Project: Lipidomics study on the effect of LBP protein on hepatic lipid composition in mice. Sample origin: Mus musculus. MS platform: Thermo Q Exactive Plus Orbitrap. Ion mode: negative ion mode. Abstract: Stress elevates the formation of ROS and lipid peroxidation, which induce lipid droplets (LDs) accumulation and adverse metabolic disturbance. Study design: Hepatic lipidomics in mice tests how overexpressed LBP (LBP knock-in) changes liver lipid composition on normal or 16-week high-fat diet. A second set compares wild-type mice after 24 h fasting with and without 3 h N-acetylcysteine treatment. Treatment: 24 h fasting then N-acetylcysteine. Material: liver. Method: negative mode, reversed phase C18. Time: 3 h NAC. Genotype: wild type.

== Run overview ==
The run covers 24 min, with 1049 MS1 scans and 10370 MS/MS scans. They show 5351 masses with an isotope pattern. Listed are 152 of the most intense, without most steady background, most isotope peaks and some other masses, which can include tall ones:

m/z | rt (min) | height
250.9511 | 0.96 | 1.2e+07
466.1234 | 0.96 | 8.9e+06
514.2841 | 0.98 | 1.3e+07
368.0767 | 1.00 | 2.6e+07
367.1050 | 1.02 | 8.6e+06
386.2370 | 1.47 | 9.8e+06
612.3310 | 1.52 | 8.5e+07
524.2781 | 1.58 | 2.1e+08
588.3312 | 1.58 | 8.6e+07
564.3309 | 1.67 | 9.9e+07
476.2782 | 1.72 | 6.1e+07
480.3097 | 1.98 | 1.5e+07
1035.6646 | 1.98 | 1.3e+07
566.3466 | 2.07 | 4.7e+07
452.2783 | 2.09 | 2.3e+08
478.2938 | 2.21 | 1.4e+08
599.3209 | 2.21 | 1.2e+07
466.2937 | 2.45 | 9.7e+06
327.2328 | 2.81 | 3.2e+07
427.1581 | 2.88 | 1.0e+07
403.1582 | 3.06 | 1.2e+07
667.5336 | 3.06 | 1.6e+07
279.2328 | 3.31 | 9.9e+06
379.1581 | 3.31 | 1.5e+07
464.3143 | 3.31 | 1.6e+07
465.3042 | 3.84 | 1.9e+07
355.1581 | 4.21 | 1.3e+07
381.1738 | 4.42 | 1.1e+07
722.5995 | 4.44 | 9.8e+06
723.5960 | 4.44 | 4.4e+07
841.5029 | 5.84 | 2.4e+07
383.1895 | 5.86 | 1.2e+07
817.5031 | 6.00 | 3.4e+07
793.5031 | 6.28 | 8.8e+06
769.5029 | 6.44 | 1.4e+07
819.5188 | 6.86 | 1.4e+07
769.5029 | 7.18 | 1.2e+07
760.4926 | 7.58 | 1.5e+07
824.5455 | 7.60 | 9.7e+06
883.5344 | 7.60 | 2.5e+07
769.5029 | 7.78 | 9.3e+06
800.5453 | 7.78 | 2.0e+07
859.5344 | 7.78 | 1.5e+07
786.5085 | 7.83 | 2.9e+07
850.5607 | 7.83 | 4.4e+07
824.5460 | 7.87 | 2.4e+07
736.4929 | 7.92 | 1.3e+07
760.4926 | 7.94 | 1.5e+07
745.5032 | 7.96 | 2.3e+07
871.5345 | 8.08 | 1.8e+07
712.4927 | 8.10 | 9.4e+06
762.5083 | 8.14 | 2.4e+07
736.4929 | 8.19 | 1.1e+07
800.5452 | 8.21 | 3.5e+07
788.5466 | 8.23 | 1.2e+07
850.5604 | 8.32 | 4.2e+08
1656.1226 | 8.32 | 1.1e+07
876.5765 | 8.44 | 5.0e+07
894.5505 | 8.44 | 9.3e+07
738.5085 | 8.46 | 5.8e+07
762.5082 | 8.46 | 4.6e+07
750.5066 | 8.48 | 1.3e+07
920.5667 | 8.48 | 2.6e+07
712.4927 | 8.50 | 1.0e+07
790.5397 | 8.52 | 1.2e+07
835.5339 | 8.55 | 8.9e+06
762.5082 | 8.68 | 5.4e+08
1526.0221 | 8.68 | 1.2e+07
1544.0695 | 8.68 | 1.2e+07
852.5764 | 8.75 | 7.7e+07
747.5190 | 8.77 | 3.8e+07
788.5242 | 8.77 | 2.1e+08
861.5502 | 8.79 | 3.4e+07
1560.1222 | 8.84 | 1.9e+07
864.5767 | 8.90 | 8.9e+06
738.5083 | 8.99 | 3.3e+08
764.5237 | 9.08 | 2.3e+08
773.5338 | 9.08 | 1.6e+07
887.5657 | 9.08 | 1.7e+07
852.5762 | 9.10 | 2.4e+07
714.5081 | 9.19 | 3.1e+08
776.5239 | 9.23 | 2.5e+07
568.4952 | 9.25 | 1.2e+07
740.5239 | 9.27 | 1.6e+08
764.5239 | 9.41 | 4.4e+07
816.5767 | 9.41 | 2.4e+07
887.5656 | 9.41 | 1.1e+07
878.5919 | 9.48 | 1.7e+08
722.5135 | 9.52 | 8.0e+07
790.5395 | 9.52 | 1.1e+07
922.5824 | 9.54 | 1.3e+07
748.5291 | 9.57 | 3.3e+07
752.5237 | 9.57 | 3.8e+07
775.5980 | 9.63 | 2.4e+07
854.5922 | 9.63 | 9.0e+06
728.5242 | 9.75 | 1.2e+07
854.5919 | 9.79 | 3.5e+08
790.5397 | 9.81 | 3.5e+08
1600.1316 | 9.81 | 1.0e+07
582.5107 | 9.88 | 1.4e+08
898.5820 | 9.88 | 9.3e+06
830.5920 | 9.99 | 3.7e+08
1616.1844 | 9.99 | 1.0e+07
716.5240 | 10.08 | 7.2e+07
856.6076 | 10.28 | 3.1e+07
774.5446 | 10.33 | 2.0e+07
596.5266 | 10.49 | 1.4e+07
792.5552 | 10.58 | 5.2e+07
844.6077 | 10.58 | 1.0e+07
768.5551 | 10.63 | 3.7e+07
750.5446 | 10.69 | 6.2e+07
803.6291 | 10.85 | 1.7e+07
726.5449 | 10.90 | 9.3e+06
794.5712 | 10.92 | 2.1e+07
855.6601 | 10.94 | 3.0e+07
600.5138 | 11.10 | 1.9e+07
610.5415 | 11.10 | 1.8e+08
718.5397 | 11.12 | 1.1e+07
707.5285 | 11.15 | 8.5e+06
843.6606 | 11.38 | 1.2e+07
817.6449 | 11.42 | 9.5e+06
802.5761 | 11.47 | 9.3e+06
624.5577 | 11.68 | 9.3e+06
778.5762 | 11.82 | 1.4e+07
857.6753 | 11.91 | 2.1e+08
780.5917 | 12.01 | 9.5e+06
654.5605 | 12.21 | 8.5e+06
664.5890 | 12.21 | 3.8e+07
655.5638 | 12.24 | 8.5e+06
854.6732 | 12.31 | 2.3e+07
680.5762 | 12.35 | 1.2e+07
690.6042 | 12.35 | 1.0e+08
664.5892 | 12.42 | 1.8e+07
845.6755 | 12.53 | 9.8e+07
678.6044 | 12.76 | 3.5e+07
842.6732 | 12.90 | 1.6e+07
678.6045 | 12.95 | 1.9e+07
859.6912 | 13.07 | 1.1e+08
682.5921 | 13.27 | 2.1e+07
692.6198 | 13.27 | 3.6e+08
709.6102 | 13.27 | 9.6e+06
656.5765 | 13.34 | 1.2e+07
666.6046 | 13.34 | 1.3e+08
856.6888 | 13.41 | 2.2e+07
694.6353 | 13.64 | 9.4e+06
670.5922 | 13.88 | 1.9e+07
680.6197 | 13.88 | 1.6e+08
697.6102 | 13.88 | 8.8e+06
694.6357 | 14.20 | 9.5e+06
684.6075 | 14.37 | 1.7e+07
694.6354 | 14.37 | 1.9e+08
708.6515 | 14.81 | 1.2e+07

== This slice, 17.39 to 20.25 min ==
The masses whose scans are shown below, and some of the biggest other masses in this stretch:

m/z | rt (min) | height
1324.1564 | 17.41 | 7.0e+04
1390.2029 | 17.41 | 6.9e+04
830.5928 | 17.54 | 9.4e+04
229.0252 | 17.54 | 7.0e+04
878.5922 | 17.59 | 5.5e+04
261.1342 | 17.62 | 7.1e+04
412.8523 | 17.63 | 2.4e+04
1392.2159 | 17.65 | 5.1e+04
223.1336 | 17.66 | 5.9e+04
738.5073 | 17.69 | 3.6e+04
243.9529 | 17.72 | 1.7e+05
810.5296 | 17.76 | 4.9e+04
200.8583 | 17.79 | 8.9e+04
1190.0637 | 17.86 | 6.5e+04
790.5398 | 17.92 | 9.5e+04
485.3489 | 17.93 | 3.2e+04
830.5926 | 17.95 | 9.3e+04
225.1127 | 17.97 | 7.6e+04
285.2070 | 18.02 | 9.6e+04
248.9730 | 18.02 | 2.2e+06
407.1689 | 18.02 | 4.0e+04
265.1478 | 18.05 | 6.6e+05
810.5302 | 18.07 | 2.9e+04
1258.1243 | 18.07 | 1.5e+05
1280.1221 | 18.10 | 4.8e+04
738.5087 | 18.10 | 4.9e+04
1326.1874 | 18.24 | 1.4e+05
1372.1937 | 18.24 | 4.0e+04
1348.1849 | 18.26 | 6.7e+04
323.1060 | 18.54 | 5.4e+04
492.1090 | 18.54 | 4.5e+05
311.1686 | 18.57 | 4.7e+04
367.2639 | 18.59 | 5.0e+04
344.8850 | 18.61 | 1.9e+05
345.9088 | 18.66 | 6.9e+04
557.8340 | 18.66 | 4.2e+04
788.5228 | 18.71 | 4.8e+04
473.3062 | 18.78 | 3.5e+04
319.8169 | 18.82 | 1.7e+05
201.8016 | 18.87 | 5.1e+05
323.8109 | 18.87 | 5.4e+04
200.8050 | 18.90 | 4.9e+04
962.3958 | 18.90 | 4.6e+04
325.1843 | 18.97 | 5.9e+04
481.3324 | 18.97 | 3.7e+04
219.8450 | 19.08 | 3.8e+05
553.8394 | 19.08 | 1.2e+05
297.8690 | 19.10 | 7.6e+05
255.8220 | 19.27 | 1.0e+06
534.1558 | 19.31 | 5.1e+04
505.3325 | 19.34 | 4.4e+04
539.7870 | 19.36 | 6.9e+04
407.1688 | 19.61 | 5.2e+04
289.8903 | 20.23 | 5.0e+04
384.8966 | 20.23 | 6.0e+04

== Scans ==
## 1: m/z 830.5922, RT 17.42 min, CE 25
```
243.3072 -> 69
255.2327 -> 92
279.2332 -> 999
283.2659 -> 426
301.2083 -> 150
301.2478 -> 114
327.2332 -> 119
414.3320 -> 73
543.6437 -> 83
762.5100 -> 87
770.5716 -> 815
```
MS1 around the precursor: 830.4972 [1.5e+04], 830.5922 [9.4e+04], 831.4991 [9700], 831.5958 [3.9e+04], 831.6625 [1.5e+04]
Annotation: Likely formula C44H84NO8P ([M+HCOO]-, ion C45H85NO10P-). Confidence 0.96. Class: Glycerophospholipids.
Peak assignments: 770.5716 = C43H81NO8P- (C2H4O2 lost) | 327.2332 = C22H31O2- | 279.2332 = C18H31O2- | 255.2327 = C16H31O2-

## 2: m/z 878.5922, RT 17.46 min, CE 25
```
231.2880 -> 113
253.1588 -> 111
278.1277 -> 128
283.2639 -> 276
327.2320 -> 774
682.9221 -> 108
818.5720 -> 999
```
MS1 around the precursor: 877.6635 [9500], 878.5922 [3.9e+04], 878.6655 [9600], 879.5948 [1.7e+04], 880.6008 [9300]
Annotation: phosphatidylcholine; PC 18:0_22:6; C48H84NO8P; [M+HCOO]-.
Peak assignments: 818.5720 = C47H81NO8P- (C2H4O2 lost) | 327.2320 = C22H31O2- | 283.2639 = C18H35O2- | 253.1588 = C18H21O-

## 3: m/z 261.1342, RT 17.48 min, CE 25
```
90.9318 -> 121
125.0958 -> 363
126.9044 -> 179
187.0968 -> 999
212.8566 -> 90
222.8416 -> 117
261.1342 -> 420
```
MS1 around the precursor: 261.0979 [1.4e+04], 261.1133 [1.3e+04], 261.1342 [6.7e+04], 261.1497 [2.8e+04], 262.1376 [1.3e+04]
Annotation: Ion formula probably C12H21O6-. This scan alone may not settle the call. Confidence 0.83. The spectrum may be mixed.
Peak assignments: 261.1342 = C12H21O6- (precursor) | 187.0968 = C9H15O4- (C3H6O2 lost)

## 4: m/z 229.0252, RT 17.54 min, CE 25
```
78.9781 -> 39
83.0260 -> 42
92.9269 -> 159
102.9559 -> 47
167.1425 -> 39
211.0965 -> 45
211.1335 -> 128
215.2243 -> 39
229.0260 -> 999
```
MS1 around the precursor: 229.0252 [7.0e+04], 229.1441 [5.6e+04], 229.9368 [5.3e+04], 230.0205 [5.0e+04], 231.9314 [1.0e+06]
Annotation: Reads as inorganic or metal-containing ion. This scan alone may not settle the call. Confidence 0.78. The spectrum may be mixed.

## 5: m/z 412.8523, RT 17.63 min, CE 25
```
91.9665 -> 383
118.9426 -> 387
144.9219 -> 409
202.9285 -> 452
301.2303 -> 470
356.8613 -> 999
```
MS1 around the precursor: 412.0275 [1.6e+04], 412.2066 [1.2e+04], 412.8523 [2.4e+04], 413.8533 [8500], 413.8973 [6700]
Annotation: Reads as inorganic or metal-containing ion. Confidence 0.65.

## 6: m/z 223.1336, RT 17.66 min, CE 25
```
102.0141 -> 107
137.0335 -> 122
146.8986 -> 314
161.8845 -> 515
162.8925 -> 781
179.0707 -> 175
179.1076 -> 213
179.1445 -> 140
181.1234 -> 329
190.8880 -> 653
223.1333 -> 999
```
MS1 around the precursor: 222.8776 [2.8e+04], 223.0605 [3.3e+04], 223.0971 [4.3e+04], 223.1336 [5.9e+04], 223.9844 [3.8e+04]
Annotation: Losses from the precursor: C2H2O to 181.1234. The spectrum may be mixed.

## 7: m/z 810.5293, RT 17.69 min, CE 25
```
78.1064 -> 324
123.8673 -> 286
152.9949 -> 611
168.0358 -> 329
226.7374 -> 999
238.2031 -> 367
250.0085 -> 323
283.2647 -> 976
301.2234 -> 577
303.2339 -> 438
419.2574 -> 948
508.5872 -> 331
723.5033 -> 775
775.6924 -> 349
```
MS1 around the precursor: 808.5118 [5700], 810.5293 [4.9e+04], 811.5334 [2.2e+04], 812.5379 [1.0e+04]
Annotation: Ion formula C44H77NO10P-; adduct and structure open.

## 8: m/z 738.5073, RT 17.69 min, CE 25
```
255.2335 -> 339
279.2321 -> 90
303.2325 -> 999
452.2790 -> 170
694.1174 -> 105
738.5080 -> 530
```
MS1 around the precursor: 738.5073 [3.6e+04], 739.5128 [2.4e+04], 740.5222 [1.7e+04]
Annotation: Likely formula C41H74NO8P ([M-H]-, ion C41H73NO8P-). Confidence 0.99. Class: Glycerophospholipids.
Peak assignments: 738.5080 = C41H73NO8P- (precursor) | 452.2790 = C21H43NO7P- | 303.2325 = C20H31O2- | 279.2321 = C18H31O2- | 255.2335 = C16H31O2-

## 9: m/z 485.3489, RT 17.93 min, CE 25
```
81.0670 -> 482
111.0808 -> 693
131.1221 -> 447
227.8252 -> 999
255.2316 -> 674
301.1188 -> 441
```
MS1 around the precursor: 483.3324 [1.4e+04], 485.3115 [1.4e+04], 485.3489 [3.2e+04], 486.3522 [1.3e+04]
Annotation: Ion formula C27H49O7-; adduct and structure open. This scan alone may not settle the call. Much of the strong signal is not assigned to this ion.

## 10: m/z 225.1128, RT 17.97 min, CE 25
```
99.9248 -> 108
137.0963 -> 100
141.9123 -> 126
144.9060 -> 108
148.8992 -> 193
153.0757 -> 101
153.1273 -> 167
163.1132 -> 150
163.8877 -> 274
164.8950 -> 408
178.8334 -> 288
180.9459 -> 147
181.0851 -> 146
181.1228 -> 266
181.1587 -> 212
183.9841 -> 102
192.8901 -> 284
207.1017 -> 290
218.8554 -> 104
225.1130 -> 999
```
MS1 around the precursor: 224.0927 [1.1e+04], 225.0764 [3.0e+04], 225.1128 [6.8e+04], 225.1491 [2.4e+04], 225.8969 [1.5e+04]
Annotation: Losses from the precursor: H2O to 207.1017, CO2 to 181.1228.

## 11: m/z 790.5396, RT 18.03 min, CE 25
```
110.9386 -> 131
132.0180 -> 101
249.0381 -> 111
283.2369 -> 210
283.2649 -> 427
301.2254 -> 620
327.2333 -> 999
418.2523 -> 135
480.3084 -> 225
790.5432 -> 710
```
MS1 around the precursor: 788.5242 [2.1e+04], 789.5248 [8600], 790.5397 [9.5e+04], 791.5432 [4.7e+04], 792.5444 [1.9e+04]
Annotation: Likely formula C45H78NO8P ([M-H]-, ion C45H77NO8P-). Confidence 0.96. Class: Glycerophospholipids.
Peak assignments: 790.5432 = C45H77NO8P- (precursor) | 480.3084 = C23H47NO7P- | 418.2523 = C24H37NO3P- | 327.2333 = C22H31O2- | 283.2649 = C18H35O2-

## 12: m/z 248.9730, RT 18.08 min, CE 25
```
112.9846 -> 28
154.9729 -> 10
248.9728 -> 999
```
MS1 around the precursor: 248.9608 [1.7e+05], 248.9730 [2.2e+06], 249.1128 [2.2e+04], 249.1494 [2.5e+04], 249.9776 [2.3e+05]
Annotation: Reads as inorganic or metal-containing ion. This scan alone may not settle the call. Confidence 0.78.

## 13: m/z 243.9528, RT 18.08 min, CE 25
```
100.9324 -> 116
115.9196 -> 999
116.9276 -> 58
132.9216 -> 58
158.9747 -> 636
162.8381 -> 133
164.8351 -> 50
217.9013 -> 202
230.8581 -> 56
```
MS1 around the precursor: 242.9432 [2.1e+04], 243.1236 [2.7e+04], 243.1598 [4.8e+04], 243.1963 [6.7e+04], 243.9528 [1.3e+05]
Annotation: Reads as inorganic or metal-containing ion. Confidence 0.80.

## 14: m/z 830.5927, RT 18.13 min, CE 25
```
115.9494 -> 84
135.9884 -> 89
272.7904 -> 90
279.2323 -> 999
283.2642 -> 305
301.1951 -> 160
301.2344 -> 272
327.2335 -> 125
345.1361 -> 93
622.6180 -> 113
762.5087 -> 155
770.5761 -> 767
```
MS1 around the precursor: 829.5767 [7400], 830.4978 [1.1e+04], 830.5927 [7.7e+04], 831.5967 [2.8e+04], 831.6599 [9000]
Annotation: Likely formula C44H84NO8P ([M+HCOO]-, ion C45H85NO10P-). Confidence 0.87. Class: Glycerophospholipids.
Peak assignments: 327.2335 = C22H31O2- | 301.1951 = C23H25- | 283.2642 = C18H35O2- | 279.2323 = C18H31O2- | 135.9884 = C2H2NO6-

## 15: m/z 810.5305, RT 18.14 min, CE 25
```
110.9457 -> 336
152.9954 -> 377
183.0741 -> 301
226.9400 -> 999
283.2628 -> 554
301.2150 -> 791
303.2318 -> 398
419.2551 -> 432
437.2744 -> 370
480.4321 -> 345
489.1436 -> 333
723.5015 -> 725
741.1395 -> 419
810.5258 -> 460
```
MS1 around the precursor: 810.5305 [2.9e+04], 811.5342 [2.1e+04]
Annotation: Ion formula C44H77NO10P-; adduct and structure open.

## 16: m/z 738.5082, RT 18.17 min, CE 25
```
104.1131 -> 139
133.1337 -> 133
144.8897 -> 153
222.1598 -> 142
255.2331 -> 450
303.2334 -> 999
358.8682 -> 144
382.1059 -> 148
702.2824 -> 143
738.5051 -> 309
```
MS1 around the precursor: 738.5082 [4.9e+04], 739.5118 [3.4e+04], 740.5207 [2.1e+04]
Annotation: Likely the lipid PE 36:4 (C41H74NO8P, [M-H]-). Confidence 0.84.
Peak assignments: 738.5051 = C41H73NO8P- (precursor) | 382.1059 = C17H21NO7P- | 303.2334 = C20H31O2- | 255.2331 = C16H31O2-

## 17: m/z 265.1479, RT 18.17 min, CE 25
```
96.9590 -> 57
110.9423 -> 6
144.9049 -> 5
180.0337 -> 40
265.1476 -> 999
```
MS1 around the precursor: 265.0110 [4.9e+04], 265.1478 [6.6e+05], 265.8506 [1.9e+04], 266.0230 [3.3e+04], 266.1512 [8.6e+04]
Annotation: Ion formula probably C12H25O4S-.

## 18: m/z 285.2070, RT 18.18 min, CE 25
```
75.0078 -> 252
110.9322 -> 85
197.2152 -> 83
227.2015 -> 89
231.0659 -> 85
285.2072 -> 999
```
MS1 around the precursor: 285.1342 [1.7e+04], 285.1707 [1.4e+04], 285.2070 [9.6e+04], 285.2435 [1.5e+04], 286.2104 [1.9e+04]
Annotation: Ion formula C16H29O4-; adduct and structure open. This scan alone may not settle the call. Confidence 0.94.
Peak assignments: 285.2072 = C16H29O4- (precursor) | 227.2015 = C14H27O2- (C2H2O2 lost) | 75.0078 = C2H3O3-
Ranked candidates for C16H30O4 [M-H]-: 2-tetradecanoyloxyacetic acid, CCCCCCCCCCCCCC(=O)OCC(=O)O, p=0.28 | other, p=0.72

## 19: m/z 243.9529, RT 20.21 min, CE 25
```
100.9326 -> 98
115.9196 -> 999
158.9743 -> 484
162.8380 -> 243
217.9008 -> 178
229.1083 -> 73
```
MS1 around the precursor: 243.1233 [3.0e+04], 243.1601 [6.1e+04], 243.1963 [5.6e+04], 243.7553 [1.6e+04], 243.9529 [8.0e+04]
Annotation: Reads as inorganic or metal-containing ion. Confidence 0.80.

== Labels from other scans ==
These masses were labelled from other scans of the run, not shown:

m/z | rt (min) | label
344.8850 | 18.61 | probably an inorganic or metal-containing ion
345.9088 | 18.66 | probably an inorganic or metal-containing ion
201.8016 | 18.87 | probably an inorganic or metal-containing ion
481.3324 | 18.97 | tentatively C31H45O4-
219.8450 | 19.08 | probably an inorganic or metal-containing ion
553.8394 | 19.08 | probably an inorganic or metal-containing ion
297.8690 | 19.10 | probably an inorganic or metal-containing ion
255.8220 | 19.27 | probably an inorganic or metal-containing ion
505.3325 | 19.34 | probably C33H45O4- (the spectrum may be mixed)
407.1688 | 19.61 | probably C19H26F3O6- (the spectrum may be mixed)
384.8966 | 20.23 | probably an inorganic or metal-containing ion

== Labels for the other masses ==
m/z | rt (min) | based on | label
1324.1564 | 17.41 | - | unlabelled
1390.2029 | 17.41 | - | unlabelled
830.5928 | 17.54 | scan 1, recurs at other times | probably C44H84NO8P [M+HCOO]- (perhaps background, or a peak's tail)
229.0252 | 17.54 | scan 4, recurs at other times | probably an inorganic or metal-containing ion (perhaps background, or a peak's tail)
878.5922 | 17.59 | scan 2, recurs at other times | PC 18:0_22:6, C48H84NO8P [M+HCOO]- (perhaps background, or a peak's tail)
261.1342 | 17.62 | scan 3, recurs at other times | tentatively C12H21O6- (the spectrum may be mixed) (perhaps background, or a peak's tail)
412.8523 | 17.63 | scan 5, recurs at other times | probably an inorganic or metal-containing ion (perhaps background, or a peak's tail)
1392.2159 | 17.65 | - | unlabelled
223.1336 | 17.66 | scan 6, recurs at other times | unlabelled (perhaps background, or a peak's tail)
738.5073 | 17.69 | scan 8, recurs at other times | probably C41H74NO8P [M-H]- (perhaps background, or a peak's tail)
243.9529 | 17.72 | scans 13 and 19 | probably an inorganic or metal-containing ion
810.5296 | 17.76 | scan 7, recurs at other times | probably C44H77NO10P- (perhaps background, or a peak's tail)
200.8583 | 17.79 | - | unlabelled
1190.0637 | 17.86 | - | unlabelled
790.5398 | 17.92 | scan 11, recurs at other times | probably C45H78NO8P [M-H]- (perhaps background, or a peak's tail)
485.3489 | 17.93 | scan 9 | probably C27H49O7- (the spectrum may be mixed)
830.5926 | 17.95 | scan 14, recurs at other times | probably C44H84NO8P [M+HCOO]- (perhaps background, or a peak's tail)
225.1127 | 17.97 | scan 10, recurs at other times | unlabelled (perhaps background, or a peak's tail)
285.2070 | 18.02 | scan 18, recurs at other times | probably C16H29O4- (perhaps background, or a peak's tail)
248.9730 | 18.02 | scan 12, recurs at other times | probably an inorganic or metal-containing ion (perhaps background, or a peak's tail)
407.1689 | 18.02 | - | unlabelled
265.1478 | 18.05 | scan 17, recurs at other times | tentatively C12H25O4S- (perhaps background, or a peak's tail)
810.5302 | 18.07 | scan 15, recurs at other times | probably C44H77NO10P- (perhaps background, or a peak's tail)
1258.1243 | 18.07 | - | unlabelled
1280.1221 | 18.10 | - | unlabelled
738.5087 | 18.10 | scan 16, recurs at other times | likely PE 36:4, C41H74NO8P [M-H]- (perhaps background, or a peak's tail)
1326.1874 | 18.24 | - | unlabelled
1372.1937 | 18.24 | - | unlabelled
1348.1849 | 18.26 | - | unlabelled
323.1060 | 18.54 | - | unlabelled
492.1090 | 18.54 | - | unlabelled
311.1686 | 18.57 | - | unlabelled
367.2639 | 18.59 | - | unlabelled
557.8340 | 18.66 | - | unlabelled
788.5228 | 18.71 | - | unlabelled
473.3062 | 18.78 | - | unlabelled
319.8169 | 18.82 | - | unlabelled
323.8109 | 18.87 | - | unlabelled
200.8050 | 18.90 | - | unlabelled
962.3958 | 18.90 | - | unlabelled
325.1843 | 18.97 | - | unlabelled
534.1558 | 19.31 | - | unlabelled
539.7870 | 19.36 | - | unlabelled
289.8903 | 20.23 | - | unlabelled